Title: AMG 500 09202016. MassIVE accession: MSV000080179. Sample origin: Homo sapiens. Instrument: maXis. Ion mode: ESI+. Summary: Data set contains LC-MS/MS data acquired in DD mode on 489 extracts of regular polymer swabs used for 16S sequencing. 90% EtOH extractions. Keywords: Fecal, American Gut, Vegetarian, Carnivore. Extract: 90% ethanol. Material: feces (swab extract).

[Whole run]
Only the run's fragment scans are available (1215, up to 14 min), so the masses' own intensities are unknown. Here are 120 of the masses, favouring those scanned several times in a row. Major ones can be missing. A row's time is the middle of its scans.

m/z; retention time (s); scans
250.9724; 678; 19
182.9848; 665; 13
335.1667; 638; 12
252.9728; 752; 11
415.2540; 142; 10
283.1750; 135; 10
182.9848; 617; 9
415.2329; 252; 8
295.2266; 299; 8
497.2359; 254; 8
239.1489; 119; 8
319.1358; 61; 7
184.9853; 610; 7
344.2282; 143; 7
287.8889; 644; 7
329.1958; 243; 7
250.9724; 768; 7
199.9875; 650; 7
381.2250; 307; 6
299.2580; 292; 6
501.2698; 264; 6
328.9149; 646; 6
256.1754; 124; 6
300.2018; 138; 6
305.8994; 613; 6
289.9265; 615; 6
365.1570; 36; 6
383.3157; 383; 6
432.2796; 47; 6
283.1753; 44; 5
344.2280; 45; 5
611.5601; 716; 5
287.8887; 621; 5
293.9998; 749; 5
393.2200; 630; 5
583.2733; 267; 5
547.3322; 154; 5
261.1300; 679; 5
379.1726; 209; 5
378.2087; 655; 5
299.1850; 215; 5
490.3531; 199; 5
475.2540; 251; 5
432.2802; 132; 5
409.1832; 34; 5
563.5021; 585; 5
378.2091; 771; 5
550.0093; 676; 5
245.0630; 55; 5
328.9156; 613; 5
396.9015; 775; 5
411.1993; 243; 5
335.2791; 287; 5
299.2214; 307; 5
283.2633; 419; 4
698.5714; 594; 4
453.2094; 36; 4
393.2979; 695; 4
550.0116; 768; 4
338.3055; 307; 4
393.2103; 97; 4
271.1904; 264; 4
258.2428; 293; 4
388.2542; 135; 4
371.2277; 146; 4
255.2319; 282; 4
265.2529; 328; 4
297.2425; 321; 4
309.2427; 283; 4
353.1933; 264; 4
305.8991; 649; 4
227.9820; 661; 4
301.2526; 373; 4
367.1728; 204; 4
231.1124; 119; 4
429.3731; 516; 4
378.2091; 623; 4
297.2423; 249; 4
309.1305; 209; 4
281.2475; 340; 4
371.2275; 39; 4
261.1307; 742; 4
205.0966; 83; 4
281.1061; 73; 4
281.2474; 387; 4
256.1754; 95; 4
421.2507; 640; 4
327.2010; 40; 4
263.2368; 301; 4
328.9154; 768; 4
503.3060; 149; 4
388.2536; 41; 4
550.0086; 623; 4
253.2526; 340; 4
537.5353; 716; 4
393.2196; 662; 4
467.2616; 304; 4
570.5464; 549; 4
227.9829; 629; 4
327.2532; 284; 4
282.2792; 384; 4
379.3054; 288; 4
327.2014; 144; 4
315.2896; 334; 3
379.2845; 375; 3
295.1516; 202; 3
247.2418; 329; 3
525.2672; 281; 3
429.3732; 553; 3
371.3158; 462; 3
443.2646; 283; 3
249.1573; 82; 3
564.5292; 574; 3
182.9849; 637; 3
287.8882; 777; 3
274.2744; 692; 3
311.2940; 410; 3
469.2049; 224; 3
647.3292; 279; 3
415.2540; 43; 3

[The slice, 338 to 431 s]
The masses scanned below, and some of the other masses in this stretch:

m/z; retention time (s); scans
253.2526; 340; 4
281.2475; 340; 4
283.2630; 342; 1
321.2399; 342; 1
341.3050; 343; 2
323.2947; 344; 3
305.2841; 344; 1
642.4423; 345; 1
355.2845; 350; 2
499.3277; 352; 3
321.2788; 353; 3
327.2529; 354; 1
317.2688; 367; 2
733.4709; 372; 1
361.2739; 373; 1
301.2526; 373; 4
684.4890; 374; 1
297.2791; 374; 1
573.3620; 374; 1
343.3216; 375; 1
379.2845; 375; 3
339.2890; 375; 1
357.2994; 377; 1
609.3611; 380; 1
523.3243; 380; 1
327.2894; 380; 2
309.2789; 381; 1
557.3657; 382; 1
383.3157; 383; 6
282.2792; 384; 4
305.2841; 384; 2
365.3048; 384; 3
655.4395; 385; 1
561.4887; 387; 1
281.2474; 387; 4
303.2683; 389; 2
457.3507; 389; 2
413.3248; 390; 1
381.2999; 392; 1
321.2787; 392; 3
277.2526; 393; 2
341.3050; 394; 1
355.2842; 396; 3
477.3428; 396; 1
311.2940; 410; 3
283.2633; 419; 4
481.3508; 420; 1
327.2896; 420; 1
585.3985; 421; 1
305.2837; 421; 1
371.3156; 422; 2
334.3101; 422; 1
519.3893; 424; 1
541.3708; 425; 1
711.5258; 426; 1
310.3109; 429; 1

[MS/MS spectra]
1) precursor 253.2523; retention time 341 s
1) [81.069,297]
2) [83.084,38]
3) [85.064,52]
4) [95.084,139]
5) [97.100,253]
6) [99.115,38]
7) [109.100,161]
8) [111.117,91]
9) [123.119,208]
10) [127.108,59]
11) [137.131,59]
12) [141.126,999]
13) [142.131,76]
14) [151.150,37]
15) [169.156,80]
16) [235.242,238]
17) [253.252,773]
Ion formula probably C17H33O+. May be an in-source fragment. Estimated probability 0.81.

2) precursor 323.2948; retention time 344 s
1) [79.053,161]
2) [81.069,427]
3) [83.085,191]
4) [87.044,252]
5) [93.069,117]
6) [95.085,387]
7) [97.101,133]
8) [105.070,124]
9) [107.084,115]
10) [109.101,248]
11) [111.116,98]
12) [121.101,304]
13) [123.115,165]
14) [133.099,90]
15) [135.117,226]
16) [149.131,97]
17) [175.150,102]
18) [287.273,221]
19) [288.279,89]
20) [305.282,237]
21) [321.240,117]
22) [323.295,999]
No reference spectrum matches. Tentative formulas, best first: C21H39O2+, score 0.90. If right, neutral C21H38O2, [M+H]+. Assuming C21H39O2+: fragments: 95.085 C7H11+, 81.069 C6H9+. Precursor loses H2O to 305.282, 2 H2O to 287.273.

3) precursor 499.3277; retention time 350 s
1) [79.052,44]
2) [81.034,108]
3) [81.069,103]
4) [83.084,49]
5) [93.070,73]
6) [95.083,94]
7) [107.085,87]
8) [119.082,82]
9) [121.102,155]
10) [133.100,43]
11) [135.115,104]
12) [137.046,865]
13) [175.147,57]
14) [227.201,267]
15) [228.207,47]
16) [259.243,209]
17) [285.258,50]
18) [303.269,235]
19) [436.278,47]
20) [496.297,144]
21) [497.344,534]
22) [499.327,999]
Ion formula probably C28H43N4O4+. The call may need more than this one scan.

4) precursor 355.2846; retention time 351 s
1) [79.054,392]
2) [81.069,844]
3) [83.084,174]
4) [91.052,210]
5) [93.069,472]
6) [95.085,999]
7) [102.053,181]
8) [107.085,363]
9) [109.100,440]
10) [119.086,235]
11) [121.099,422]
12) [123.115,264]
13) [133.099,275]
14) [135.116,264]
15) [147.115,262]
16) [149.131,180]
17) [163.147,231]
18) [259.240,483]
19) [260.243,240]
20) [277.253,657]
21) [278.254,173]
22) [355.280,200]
Fragments: 109.100 C8H13+, 95.085 C7H11+, 93.069 C7H9+, 81.069 C6H9+. C21H39O4+; most likely C21H38O4 as [M+H]+. No structure assigned.

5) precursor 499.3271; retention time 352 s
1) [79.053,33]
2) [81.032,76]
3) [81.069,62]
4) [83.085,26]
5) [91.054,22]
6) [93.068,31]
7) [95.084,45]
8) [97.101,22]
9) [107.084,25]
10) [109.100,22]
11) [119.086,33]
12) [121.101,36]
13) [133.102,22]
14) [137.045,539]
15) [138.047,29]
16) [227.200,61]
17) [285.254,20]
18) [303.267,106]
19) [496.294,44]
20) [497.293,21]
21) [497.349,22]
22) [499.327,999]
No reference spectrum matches. No confident formula. Fragments with one fitting formula: 137.045 C5H5N4O+, 121.101 C9H13+, 81.069 C6H9+.

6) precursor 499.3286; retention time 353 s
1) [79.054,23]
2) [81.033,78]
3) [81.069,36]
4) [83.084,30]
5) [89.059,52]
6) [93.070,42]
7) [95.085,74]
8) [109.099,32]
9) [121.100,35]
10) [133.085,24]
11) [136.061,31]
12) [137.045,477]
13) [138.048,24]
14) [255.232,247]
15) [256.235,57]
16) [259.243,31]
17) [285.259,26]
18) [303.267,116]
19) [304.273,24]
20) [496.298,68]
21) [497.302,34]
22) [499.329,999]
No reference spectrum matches. No confident formula. Fragments with one fitting formula: 137.045 C5H5N4O+, 95.085 C7H11+, 93.070 C7H9+, 89.059 C4H9O2+, 81.069 C6H9+.

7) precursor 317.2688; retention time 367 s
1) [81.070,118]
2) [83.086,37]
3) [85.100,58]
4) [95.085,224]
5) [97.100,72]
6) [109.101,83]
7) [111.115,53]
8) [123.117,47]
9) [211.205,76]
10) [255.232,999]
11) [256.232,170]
Fragments: 211.205 C14H27O+, 109.101 C8H13+, 97.100 C7H13+, 95.085 C7H11+, 85.100 C6H13+, 81.070 C6H9+. Composition C18H37O4+; not identified further.

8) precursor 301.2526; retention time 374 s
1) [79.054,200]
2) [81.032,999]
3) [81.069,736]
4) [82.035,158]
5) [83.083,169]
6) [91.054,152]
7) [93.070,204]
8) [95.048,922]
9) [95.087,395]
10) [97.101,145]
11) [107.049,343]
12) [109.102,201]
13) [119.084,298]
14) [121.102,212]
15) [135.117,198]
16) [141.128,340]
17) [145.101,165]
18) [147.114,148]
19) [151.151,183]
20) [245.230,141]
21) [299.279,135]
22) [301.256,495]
Fragments: 95.048 C6H7O+, 81.069 C6H9+, 81.032 C5H5O+. Ion formula probably C21H33O+. Estimated probability 0.84.
Chance of each structure for C21H32O [M+H]+: Allylestrenol, C=CCC1(O)CCC2C3CCC4=CCCCC4C3CCC21C, p=0.11; C=CC1=CCC2C3CCC4CC(O)CCC4(C)C3CCC12C, p=0.06; CCC1CCC2C3CCC4CCC=CC4(C=O)C3CCC12C, p=0.04; not listed, p=0.79

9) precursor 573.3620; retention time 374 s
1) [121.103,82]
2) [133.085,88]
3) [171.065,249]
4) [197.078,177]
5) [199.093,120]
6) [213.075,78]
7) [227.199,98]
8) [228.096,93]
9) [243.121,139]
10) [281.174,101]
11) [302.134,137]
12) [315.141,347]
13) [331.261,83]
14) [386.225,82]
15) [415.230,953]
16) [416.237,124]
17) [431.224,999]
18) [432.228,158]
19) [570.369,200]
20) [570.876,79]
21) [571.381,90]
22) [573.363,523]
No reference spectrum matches. No confident formula. Fragments with one fitting formula: 133.085 C6H13O3+.

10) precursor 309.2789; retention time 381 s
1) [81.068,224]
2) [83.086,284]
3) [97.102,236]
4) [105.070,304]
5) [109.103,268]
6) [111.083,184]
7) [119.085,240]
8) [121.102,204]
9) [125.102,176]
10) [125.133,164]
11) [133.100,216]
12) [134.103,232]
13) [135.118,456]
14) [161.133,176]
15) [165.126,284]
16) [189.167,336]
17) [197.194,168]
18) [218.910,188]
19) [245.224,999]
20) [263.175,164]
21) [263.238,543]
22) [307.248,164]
Fragment formulas: 165.126 C11H17O+, 105.070 C8H9+, 83.086 C6H11+. Composition C20H37O2+; not identified further. Some main peaks are unassigned, so the spectrum may be mixed.

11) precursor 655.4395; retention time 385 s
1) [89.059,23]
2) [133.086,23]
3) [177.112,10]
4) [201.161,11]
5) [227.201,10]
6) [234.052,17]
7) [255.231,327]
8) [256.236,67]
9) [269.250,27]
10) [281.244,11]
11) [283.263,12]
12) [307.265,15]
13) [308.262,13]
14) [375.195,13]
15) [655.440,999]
Ion formula probably C34H64NaO10+. Estimated probability 0.52.

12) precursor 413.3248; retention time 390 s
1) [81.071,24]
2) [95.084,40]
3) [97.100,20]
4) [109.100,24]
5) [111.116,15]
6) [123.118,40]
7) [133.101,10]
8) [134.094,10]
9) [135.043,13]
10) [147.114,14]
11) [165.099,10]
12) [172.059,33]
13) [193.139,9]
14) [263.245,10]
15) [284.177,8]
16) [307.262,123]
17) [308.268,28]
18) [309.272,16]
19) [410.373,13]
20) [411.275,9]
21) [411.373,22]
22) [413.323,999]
Ion formula probably C22H46NaO5+. Another ion of the same compound would help confirm this. Estimated probability 0.52.

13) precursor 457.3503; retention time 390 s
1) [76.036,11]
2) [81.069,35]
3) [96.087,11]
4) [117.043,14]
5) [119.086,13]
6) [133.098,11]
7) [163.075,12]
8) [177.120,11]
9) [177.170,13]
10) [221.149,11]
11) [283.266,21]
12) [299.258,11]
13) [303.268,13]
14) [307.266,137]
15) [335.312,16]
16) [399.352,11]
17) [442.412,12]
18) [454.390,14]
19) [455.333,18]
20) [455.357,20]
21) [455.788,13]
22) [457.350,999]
Composition C24H50NaO6+; not identified further. Another ion of the same compound would help confirm this.

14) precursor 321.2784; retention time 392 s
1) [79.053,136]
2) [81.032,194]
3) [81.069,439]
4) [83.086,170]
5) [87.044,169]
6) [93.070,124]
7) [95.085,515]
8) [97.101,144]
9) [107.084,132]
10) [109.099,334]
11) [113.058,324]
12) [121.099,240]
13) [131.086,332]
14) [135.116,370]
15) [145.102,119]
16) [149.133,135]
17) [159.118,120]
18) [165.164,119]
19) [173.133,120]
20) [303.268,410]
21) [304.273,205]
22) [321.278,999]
Fragments: 303.268 C21H35O+, 135.116 C10H15+, 131.086 C10H11+, 113.058 C6H9O2+, 95.085 C7H11+, 81.069 C6H9+. Tentatively the lipid FA 21:3 (C21H36O2, [M+H]+). Estimated probability 0.56.

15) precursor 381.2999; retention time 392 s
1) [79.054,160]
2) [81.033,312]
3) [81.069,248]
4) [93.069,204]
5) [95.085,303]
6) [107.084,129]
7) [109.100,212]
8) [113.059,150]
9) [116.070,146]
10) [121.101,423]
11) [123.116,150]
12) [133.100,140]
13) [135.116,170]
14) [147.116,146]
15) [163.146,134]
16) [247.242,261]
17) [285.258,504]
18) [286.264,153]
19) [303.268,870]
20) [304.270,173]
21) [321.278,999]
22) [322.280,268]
Fragments: 321.278 C21H37O2+, 121.101 C9H13+. Ion formula probably C23H41O4+. Estimated probability 0.59.

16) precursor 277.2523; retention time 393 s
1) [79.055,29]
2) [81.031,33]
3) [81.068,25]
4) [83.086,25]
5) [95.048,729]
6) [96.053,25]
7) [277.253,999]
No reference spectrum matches. Tentative formulas, best first: C19H33O+, score 0.75. Assuming C19H33O+: assigned ions: 95.048 C6H7O+, 79.055 C6H7+.

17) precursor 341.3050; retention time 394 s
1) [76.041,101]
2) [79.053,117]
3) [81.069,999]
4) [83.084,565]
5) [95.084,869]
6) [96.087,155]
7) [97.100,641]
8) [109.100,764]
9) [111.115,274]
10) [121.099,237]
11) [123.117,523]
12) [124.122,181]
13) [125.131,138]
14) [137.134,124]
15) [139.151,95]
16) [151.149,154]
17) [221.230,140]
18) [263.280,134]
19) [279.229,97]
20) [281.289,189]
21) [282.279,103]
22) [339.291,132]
Composition C21H41O3+; not identified further. A better scan would help confirm this. Estimated probability 0.96.

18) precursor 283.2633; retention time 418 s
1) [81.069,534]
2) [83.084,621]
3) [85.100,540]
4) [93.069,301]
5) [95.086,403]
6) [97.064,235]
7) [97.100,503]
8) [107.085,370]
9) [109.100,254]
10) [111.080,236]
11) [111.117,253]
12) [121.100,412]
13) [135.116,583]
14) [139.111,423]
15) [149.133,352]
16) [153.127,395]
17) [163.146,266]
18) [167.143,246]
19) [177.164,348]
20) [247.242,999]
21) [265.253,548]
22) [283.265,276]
Fragments: 135.116 C10H15+, 85.100 C6H13+, 83.084 C6H11+, 81.069 C6H9+. Composition C18H35O2+; not identified further. Estimated probability 1.00.

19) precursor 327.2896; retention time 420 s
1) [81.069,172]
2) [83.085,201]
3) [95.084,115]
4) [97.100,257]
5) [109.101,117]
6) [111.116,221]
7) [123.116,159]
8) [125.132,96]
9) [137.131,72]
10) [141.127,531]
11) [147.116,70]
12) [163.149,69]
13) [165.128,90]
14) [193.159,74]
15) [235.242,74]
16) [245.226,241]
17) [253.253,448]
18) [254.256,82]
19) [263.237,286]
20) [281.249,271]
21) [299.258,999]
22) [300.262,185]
Ion formula probably C20H39O3+. A better scan would help confirm this.

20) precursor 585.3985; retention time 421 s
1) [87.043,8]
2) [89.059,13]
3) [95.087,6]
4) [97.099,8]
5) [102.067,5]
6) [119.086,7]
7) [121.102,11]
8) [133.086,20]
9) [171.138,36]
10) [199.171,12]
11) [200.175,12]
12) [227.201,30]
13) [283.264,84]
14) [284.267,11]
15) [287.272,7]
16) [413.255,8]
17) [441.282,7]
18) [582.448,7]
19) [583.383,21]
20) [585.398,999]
Composition C30H58NaO9+; not identified further. A better scan would help confirm this.

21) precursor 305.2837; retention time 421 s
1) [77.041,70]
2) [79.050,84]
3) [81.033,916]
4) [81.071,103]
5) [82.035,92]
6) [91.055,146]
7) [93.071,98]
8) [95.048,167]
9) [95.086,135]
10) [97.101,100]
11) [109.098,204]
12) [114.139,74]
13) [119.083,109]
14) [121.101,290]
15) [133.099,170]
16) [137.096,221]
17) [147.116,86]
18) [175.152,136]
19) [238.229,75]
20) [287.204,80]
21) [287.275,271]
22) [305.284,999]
Fragments: 121.101 C9H13+, 81.033 C5H5O+. Ion formula probably C21H37O+. Estimated probability 0.90.

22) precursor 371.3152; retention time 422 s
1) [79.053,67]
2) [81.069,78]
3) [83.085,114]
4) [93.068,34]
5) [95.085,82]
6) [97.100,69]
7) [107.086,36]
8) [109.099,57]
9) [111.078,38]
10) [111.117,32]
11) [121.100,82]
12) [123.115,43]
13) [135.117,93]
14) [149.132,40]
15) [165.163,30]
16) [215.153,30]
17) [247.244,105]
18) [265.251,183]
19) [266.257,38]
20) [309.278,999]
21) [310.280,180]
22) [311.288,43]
Assigned product ions: 309.278 C20H37O2+, 265.251 C18H33O+, 135.117 C10H15+, 121.100 C9H13+, 95.085 C7H11+, 83.085 C6H11+. Tentatively 2-(2-hydroxyethoxy)ethyl (Z)-octadec-9-enoate, CCCCCCCCC=CCCCCCCCC(=O)OCCOCCO or a related isomer (C22H42O4, [M+H]+). Estimated probability 0.55. Likely class: Fatty Acyls.

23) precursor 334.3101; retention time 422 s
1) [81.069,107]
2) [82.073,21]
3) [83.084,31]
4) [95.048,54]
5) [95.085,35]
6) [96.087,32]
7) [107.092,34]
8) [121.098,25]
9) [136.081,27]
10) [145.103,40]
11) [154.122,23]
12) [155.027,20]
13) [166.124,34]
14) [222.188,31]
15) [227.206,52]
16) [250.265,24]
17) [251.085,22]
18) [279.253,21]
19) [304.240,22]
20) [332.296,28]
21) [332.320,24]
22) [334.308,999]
Fragments: 154.122 C9H16NO+, 95.085 C7H11+, 95.048 C6H7O+, 81.069 C6H9+. Ion formula probably C22H40NO+.

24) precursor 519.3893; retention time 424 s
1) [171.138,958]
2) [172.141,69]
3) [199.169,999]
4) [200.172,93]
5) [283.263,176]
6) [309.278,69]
Tentatively CCCCCCCCCCCCCCCCCC(=O)OCCOCCOCCOCCOCC(=O)O or a related isomer (C28H54O8, [M+H]+). Another ion of the same compound would help confirm this. Estimated probability 0.54.

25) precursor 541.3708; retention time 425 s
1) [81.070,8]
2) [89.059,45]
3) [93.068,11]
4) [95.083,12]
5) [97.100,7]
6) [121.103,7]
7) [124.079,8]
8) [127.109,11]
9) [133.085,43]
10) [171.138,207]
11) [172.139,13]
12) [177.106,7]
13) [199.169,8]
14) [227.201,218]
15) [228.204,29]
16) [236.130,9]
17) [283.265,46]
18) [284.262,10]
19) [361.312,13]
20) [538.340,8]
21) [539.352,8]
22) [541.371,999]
Comes out with scan 24, and together they fit one molecule, C28H54O8, as [M+H]+ there and [M+Na]+ here. That would make the ion C28H54NaO8+.

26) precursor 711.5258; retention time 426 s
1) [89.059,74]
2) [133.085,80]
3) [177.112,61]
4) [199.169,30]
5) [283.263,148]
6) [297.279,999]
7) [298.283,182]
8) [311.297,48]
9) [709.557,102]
Ion formula probably C37H75O12+. Another ion of the same compound would help confirm this.

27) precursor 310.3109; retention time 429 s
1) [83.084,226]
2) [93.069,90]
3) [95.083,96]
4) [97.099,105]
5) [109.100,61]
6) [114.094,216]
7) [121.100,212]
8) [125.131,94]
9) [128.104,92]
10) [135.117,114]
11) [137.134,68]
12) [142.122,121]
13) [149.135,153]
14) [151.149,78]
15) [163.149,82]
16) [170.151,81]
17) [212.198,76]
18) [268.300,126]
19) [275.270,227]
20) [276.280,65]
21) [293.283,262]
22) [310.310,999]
Assigned ions: 293.283 C20H37O+, 142.122 C8H16NO+, 121.100 C9H13+, 93.069 C7H9+. Tentatively the lipid FA 20:1 amide (C20H39NO, [M+H]+).

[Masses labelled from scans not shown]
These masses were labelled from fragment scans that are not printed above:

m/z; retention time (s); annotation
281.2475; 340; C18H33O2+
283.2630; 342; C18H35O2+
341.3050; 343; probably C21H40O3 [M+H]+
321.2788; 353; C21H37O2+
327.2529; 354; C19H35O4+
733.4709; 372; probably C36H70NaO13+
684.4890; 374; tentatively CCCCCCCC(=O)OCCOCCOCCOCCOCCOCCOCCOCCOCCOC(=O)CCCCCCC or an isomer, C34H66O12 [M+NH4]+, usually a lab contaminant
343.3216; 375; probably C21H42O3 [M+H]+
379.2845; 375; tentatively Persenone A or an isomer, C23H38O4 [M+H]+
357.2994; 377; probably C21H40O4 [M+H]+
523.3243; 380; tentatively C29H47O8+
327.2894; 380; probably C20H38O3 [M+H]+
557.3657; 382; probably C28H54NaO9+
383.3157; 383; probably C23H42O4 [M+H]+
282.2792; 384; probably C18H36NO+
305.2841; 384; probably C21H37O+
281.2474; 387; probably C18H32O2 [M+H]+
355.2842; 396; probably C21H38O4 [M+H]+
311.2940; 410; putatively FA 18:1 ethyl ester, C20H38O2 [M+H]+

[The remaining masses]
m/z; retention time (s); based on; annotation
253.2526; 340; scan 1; tentatively C17H33O+
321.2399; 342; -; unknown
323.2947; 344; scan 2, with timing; probably [M+H-H2O]+ of the molecule that gives 341.3050 (C21H40O3)
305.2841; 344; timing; probably [M+H-2H2O]+ of the molecule that gives 341.3050 (C21H40O3)
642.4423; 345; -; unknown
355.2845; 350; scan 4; probably C21H38O4 [M+H]+
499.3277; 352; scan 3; tentatively C28H43N4O4+
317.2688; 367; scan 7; probably C18H37O4+
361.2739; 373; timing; probably [M+H-H2O]+ of the molecule that gives 379.2845 (tentatively Persenone A or an isomer)
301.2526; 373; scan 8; tentatively C21H33O+
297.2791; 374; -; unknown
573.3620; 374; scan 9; unknown
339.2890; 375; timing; probably [M+H-H2O]+ of the molecule that gives 357.2994 (C21H40O4)
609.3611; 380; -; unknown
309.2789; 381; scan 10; probably C20H37O2+ (the spectrum may be mixed)
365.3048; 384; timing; probably [M+H-H2O]+ of the molecule that gives 383.3157 (C23H42O4)
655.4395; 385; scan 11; tentatively C34H64NaO10+
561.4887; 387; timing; probably [2M+H]+ of the molecule that gives 281.2474 (C18H32O2)
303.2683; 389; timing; probably [M+H-H2O]+ of the molecule that gives 321.2787 (tentatively FA 21:3)
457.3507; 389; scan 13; probably C24H50NaO6+
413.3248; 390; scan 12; tentatively C22H46NaO5+
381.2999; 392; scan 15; tentatively C23H41O4+
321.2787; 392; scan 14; tentatively FA 21:3, C21H36O2 [M+H]+
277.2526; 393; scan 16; unknown
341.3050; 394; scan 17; probably C21H41O3+
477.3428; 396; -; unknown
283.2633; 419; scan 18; C18H35O2+
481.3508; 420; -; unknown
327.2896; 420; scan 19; tentatively C20H39O3+
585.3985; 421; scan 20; probably C30H58NaO9+
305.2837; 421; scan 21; tentatively C21H37O+
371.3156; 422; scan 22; tentatively 2-(2-hydroxyethoxy)ethyl (Z)-octadec-9-enoate or an isomer, C22H42O4 [M+H]+, usually a lab contaminant
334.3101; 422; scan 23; tentatively C22H40NO+
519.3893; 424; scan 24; tentatively CCCCCCCCCCCCCCCCCC(=O)OCCOCCOCCOCCOCC(=O)O or an isomer, C28H54O8 [M+H]+, usually a lab contaminant
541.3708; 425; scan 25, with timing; probably [M+Na]+ of the molecule that gives 519.3893 (tentatively CCCCCCCCCCCCCCCCCC(=O)OCCOCCOCCOCCOCC(=O)O or an isomer), usually a lab contaminant
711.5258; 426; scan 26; tentatively C37H75O12+
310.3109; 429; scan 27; tentatively FA 20:1 amide, C20H39NO [M+H]+

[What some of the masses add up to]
- At 343 s, 3 masses probably come from one molecule, C21H40O3: 341.3050 [M+H]+, 323.2947 [M+H-H2O]+ and 305.2841 [M+H-2H2O]+.
- At 375 s, 2 masses probably come from one molecule, tentatively Persenone A or an isomer (C23H38O4): 379.2845 [M+H]+ and 361.2739 [M+H-H2O]+.
- At 377 s, 2 masses probably come from one molecule, C21H40O4: 357.2994 [M+H]+ and 339.2890 [M+H-H2O]+.
- At 383 s, 2 masses probably come from one molecule, C23H42O4: 383.3157 [M+H]+ and 365.3048 [M+H-H2O]+.
- At 387 s, 2 masses probably come from one molecule, C18H32O2: 281.2474 [M+H]+ and 561.4887 [2M+H]+.
- At 392 s, 2 masses probably come from one molecule, tentatively FA 21:3 (C21H36O2): 321.2787 [M+H]+ and 303.2683 [M+H-H2O]+.
- At 424 s, 2 masses probably come from one molecule, tentatively CCCCCCCCCCCCCCCCCC(=O)OCCOCCOCCOCCOCC(=O)O or an isomer (C28H54O8), usually a lab contaminant: 519.3893 [M+H]+ and 541.3708 [M+Na]+.